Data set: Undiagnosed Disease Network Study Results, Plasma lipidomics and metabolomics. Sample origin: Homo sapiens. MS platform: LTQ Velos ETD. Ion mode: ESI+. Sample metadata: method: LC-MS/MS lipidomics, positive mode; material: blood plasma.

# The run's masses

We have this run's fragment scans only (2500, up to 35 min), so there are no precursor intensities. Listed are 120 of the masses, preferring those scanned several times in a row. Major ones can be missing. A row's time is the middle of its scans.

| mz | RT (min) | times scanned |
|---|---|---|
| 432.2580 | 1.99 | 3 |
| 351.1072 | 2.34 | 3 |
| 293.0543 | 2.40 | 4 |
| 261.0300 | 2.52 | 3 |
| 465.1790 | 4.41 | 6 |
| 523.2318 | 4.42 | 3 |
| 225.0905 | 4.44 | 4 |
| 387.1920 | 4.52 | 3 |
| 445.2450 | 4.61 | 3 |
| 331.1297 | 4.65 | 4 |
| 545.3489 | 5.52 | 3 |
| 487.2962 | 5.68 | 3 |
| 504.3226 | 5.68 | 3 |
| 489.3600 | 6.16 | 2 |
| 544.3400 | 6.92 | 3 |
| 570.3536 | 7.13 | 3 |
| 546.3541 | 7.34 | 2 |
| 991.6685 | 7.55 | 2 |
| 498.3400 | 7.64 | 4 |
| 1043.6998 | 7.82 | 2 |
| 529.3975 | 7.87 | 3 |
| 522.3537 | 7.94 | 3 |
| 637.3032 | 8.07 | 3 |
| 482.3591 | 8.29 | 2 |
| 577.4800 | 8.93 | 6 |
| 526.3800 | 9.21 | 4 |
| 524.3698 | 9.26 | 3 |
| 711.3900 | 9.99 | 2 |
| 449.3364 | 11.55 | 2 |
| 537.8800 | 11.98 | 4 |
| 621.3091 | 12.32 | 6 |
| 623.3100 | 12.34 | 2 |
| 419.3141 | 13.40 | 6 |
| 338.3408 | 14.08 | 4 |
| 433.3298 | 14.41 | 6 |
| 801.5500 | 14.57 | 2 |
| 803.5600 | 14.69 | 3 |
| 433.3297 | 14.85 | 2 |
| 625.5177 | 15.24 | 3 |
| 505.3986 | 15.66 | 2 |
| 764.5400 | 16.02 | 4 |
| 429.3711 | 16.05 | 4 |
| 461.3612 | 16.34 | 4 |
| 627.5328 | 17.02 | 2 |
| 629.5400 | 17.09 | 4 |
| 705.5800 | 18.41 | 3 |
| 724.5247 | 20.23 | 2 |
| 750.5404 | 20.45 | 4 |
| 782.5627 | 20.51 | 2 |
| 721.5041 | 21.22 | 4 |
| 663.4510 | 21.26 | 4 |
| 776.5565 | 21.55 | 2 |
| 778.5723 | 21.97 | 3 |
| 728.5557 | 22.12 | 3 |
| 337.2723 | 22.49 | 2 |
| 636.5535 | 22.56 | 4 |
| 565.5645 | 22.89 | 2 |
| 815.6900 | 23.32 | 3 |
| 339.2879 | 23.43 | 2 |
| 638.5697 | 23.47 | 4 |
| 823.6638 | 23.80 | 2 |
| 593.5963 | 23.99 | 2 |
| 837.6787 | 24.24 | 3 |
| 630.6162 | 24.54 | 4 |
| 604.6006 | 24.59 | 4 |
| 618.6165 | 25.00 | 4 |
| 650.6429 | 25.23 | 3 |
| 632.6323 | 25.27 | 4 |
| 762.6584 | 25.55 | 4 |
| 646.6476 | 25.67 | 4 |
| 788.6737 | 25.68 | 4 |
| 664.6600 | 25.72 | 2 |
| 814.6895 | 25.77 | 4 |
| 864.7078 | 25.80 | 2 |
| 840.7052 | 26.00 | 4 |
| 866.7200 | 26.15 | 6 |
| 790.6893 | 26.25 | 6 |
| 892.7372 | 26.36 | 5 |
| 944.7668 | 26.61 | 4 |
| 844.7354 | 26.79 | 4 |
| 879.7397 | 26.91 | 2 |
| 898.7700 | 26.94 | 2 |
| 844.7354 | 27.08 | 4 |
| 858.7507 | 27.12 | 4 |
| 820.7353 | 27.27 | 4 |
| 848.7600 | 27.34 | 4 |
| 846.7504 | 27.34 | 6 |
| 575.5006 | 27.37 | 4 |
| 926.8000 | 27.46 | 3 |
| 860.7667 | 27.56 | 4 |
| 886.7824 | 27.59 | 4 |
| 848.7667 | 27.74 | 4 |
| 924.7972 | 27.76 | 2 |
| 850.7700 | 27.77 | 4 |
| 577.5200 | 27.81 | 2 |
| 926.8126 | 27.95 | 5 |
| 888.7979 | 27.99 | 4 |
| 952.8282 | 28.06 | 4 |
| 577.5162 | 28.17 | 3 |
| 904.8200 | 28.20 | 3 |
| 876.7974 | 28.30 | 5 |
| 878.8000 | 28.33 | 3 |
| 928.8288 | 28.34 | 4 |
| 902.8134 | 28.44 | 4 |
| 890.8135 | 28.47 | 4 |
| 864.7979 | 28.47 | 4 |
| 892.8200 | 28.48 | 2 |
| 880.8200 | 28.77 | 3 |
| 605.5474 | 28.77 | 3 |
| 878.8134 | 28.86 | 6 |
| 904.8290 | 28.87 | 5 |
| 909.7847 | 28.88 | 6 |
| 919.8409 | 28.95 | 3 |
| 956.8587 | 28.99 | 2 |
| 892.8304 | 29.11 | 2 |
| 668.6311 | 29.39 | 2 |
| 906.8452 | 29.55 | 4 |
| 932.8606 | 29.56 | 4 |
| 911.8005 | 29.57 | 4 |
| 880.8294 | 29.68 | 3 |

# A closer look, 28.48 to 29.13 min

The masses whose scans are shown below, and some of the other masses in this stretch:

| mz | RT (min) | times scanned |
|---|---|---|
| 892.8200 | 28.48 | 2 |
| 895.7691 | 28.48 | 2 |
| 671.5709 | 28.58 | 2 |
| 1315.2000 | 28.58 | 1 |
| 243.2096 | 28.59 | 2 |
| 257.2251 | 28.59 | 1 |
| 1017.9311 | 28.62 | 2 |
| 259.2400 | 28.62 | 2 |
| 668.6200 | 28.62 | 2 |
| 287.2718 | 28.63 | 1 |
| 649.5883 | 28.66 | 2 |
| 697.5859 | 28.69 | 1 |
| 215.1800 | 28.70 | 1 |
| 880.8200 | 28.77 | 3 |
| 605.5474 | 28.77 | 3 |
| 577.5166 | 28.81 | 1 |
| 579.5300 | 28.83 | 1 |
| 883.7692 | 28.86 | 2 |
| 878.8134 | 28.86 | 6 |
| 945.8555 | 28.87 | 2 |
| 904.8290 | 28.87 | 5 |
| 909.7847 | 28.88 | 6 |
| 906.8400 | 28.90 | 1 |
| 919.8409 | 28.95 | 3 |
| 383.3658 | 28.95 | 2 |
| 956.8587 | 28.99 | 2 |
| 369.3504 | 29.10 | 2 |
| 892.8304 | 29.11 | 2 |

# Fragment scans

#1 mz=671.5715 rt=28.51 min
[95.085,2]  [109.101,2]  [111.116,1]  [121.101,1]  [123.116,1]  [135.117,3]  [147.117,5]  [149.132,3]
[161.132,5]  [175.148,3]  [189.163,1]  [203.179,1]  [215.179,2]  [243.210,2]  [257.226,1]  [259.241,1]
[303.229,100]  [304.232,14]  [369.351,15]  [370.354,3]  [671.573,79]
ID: Tentatively the lipid CE 18:2 (C45H76O2, [M+Na]+). Confidence 0.57.
Peak assignments: 671.573 C45H76NaO2+ precursor; 369.351 C27H45+; 303.229 C18H32NaO2+; 161.132 C12H17+; 147.117 C11H15+

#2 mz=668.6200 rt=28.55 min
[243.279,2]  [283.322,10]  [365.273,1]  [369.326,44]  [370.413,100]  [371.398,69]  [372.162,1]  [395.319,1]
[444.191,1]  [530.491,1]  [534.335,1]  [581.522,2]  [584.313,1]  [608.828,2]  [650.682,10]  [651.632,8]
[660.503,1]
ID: Tentative composition C41H82NO5+. This scan alone may not settle the call.

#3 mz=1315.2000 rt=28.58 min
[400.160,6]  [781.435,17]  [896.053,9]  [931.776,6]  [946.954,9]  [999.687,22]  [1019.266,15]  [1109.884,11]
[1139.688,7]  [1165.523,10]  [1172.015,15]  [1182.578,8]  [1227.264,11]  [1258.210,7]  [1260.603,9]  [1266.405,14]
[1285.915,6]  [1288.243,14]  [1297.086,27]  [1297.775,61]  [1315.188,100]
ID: Tentative composition C90H156NO4+. Another ion of the same compound would help confirm this. Some main peaks are unassigned, so the spectrum may be mixed.

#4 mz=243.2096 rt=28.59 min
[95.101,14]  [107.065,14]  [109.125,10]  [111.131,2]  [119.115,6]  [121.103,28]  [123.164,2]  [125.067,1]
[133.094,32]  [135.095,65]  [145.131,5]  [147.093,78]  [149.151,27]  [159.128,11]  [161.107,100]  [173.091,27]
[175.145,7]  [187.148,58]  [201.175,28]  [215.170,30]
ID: Composition C18H27+; not identified further. This scan alone may not settle the call. Some main peaks are unassigned, so the spectrum may be mixed.

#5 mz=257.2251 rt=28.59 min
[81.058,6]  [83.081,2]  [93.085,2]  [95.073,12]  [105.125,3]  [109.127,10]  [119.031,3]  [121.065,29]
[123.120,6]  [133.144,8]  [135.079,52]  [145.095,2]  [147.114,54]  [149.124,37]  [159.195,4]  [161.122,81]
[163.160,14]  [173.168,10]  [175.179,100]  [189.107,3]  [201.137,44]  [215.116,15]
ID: Composition C19H29+; not identified further. This scan alone may not settle the call. Some main peaks are unassigned, so the spectrum may be mixed.

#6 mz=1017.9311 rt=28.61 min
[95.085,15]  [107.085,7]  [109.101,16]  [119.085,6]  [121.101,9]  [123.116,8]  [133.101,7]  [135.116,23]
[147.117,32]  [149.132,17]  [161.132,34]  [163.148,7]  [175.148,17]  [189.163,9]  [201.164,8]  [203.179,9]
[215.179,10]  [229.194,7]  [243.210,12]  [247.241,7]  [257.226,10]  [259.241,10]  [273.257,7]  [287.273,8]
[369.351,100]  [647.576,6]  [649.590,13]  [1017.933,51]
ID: Fragments with one fitting formula: 163.148 C12H19+, 161.132 C12H17+, 149.132 C11H17+, 147.117 C11H15+, 135.116 C10H15+, 133.101 C10H13+, 123.116 C9H15+, 121.101 C9H13+, 119.085 C9H11+, 109.101 C8H13+, 107.085 C8H11+, 95.085 C7H11+.

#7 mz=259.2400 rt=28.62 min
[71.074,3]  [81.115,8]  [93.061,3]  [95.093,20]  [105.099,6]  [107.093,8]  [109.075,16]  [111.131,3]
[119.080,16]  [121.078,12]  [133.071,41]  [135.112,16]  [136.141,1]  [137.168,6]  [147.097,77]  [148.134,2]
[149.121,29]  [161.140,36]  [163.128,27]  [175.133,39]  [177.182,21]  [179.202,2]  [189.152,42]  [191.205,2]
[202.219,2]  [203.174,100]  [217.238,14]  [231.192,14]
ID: No confident match or formula.

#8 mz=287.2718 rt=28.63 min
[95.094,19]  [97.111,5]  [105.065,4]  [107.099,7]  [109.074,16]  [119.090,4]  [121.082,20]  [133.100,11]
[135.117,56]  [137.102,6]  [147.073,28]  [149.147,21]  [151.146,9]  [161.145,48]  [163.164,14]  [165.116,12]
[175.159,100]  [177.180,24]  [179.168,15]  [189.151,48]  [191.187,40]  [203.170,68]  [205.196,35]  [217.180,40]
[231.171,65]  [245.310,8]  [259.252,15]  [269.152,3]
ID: Composition C21H35+; not identified further. This scan alone may not settle the call. Some main peaks are unassigned, so the spectrum may be mixed.

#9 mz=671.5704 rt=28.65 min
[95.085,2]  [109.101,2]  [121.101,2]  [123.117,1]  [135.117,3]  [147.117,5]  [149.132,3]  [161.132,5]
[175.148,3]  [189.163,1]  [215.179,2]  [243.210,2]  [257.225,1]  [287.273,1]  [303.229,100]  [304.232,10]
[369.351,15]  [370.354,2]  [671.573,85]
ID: Tentatively the lipid CE 18:2 (C45H76O2, [M+Na]+). Confidence 0.58.
Peak assignments: 671.573 C45H76NaO2+ precursor; 369.351 C27H45+; 303.229 C18H32NaO2+; 161.132 C12H17+; 147.117 C11H15+

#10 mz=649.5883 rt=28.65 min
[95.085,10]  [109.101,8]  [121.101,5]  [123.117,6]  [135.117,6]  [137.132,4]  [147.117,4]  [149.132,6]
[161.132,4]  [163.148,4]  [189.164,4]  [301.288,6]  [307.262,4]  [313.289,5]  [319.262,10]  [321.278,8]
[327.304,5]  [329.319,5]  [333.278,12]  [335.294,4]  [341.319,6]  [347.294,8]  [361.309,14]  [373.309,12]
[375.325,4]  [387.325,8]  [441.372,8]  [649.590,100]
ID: Comes out with scan 1, and together they fit one molecule, C45H76O2, as [M+Na]+ there and [M+H]+ here. Tentatively the lipid CE 18:2 (C45H76O2, [M+H]+). Confidence 0.51.
Peak assignments: 649.590 C45H77O2+ precursor; 441.372 C30H49O2+; 387.325 C26H43O2+; 375.325 C25H43O2+; 373.309 C25H41O2+; 361.309 C24H41O2+; 347.294 C23H39O2+; 341.319 C25H41+; 335.294 C22H39O2+; 333.278 C22H37O2+; 329.319 C24H41+; 327.304 C24H39+; 321.278 C21H37O2+; 319.262 C21H35O2+; 313.289 C23H37+; 307.262 C20H35O2+; 301.288 C22H37+; 189.164 C14H21+; 163.148 C12H19+; 161.132 C12H17+; 149.132 C11H17+; 147.117 C11H15+; 137.132 C10H17+; 135.117 C10H15+; 123.117 C9H15+; 121.101 C9H13+; 109.101 C8H13+; 95.085 C7H11+

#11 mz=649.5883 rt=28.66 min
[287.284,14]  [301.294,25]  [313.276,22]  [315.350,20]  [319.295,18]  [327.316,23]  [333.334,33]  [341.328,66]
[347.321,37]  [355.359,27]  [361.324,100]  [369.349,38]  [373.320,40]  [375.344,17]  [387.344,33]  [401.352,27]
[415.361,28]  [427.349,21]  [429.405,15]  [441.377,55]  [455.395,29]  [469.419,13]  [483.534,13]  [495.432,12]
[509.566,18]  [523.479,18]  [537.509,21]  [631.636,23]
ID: Appears at about the same time as scan 1, and together they fit one molecule, C45H76O2, as [M+Na]+ there and [M+H]+ here. So this ion is probably C45H77O2+.

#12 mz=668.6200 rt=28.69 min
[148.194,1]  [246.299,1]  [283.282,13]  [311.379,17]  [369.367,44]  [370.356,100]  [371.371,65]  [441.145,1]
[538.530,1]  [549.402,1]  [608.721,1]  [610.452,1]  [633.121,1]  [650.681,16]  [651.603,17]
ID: Tentative composition C41H82NO5+. This scan alone may not settle the call. Some main peaks are unassigned, so the spectrum may be mixed.

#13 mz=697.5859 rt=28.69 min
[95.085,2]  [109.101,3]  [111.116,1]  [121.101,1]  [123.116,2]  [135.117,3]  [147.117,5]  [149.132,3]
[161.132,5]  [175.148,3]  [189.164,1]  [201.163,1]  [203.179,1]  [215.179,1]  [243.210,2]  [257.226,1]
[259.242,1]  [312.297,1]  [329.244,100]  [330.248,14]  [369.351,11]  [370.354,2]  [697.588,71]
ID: Likely formula C47H78O2 ([M+Na]+, ion C47H78NaO2+). Confidence 0.94.
Peak assignments: 697.588 C47H78NaO2+ precursor; 369.351 C27H45+; 329.244 C20H34NaO2+; 161.132 C12H17+; 147.117 C11H15+

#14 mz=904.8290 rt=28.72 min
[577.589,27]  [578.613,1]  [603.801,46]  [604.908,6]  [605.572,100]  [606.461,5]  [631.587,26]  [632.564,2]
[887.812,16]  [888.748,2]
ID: Tentative composition C57H110NO6+. Confidence 0.79.
Peak assignments: 631.587 C38H79O6+; 577.589 C39H77O2+

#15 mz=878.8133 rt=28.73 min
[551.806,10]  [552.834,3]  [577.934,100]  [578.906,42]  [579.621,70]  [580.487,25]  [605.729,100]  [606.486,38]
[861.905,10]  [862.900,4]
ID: Tentative composition C55H108NO6+. This scan alone may not settle the call. Some main peaks are unassigned, so the spectrum may be mixed.

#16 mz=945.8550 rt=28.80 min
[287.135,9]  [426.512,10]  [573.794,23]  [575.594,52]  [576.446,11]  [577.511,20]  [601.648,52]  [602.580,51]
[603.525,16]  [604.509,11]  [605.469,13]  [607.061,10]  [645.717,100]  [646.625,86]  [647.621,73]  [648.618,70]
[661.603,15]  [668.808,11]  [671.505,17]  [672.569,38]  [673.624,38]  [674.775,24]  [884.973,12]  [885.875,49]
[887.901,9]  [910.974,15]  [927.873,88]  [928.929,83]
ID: Composition C59H113N2O6+; not identified further. Another ion of the same compound would help confirm this.

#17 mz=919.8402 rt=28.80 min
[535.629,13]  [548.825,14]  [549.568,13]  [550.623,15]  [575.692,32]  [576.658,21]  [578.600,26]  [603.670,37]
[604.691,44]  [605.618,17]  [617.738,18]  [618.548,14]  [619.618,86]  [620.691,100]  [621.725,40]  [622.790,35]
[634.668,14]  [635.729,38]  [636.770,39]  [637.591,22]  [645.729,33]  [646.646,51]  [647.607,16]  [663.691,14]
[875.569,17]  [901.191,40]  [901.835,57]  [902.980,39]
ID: Tentative composition C57H111N2O6+. Another ion of the same compound would help confirm this.

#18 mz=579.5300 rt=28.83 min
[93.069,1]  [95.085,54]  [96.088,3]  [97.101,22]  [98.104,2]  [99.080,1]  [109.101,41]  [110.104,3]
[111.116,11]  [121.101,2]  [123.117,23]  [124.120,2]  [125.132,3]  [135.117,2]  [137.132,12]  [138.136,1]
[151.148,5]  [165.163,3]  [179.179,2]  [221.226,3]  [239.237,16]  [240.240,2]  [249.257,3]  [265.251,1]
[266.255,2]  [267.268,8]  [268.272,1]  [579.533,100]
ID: Tentative composition C37H71O4+.
Peak assignments: 579.533 C37H71O4+ precursor; 267.268 C18H35O+; 249.257 C18H33+; 239.237 C16H31O+; 221.226 C16H29+; 165.163 C12H21+; 151.148 C11H19+; 137.132 C10H17+; 135.117 C10H15+; 125.132 C9H17+; 123.117 C9H15+; 121.101 C9H13+; 111.116 C8H15+; 109.101 C8H13+; 97.101 C7H13+; 95.085 C7H11+

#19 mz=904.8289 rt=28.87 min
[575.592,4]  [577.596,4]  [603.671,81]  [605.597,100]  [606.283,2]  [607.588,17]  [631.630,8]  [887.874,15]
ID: Tentative composition C57H110NO6+.

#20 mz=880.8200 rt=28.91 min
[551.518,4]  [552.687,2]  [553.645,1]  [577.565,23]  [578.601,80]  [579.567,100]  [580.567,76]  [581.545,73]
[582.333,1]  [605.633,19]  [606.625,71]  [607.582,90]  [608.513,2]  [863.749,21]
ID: Tentative composition C55H108NO6+. The selected precursor is its M+2 isotope peak.

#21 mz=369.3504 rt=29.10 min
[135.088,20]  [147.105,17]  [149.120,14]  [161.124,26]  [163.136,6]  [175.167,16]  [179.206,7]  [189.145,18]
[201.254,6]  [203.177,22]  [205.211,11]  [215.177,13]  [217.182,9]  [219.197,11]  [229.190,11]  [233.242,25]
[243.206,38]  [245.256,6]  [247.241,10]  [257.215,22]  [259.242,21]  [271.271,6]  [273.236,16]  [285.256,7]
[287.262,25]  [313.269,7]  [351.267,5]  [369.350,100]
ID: Tentative composition C27H45+. This scan alone may not settle the call. Some main peaks are unassigned, so the spectrum may be mixed.

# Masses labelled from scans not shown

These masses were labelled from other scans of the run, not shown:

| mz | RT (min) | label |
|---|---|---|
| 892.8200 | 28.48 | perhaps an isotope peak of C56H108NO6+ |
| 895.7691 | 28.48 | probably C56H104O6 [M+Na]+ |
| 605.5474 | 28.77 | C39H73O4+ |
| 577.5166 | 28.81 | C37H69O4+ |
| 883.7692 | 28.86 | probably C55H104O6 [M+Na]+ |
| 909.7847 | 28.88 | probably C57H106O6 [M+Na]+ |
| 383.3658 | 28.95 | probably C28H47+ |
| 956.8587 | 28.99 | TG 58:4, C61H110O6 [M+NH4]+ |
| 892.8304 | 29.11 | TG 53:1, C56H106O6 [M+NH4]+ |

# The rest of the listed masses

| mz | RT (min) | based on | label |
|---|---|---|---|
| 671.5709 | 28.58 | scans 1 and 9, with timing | probably [M+Na]+ of the molecule that gives 649.5883 (tentatively CE 18:2) |
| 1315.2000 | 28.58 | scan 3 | tentatively C90H156NO4+ (the spectrum may be mixed) |
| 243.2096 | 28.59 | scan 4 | probably C18H27+ (the spectrum may be mixed) |
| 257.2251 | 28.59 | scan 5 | probably C19H29+ (the spectrum may be mixed) |
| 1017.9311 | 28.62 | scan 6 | no label |
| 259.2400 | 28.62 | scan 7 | no label |
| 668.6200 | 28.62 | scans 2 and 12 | tentatively C41H82NO5+ |
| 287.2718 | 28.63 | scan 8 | probably C21H35+ (the spectrum may be mixed) |
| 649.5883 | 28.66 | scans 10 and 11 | tentatively CE 18:2, C45H76O2 [M+H]+ |
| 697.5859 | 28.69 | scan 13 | probably C47H78O2 [M+Na]+ |
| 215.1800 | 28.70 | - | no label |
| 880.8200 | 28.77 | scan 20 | perhaps an isotope peak of C55H108NO6+ |
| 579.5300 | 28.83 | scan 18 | tentatively C37H71O4+ |
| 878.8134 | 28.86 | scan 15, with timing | probably [M+NH4]+ of the molecule that gives 883.7692 (C55H104O6) |
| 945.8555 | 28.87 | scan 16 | probably C59H113N2O6+ |
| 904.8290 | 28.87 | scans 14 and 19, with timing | probably [M+NH4]+ of the molecule that gives 909.7847 (C57H106O6) |
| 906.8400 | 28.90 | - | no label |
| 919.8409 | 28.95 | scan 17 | tentatively C57H111N2O6+ |
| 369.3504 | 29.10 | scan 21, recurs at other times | tentatively C27H45+ (the spectrum may be mixed) (perhaps background, or a peak's tail) |

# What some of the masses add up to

- At 28.66 min, 2 masses probably come from one molecule, tentatively CE 18:2 (C45H76O2): 649.5883 [M+H]+ and 671.5709 [M+Na]+.
- At 28.86 min, 2 masses probably come from one molecule, C55H104O6: 883.7692 [M+Na]+ and 878.8134 [M+NH4]+.
- At 28.88 min, 2 masses probably come from one molecule, C57H106O6: 909.7847 [M+Na]+ and 904.8290 [M+NH4]+.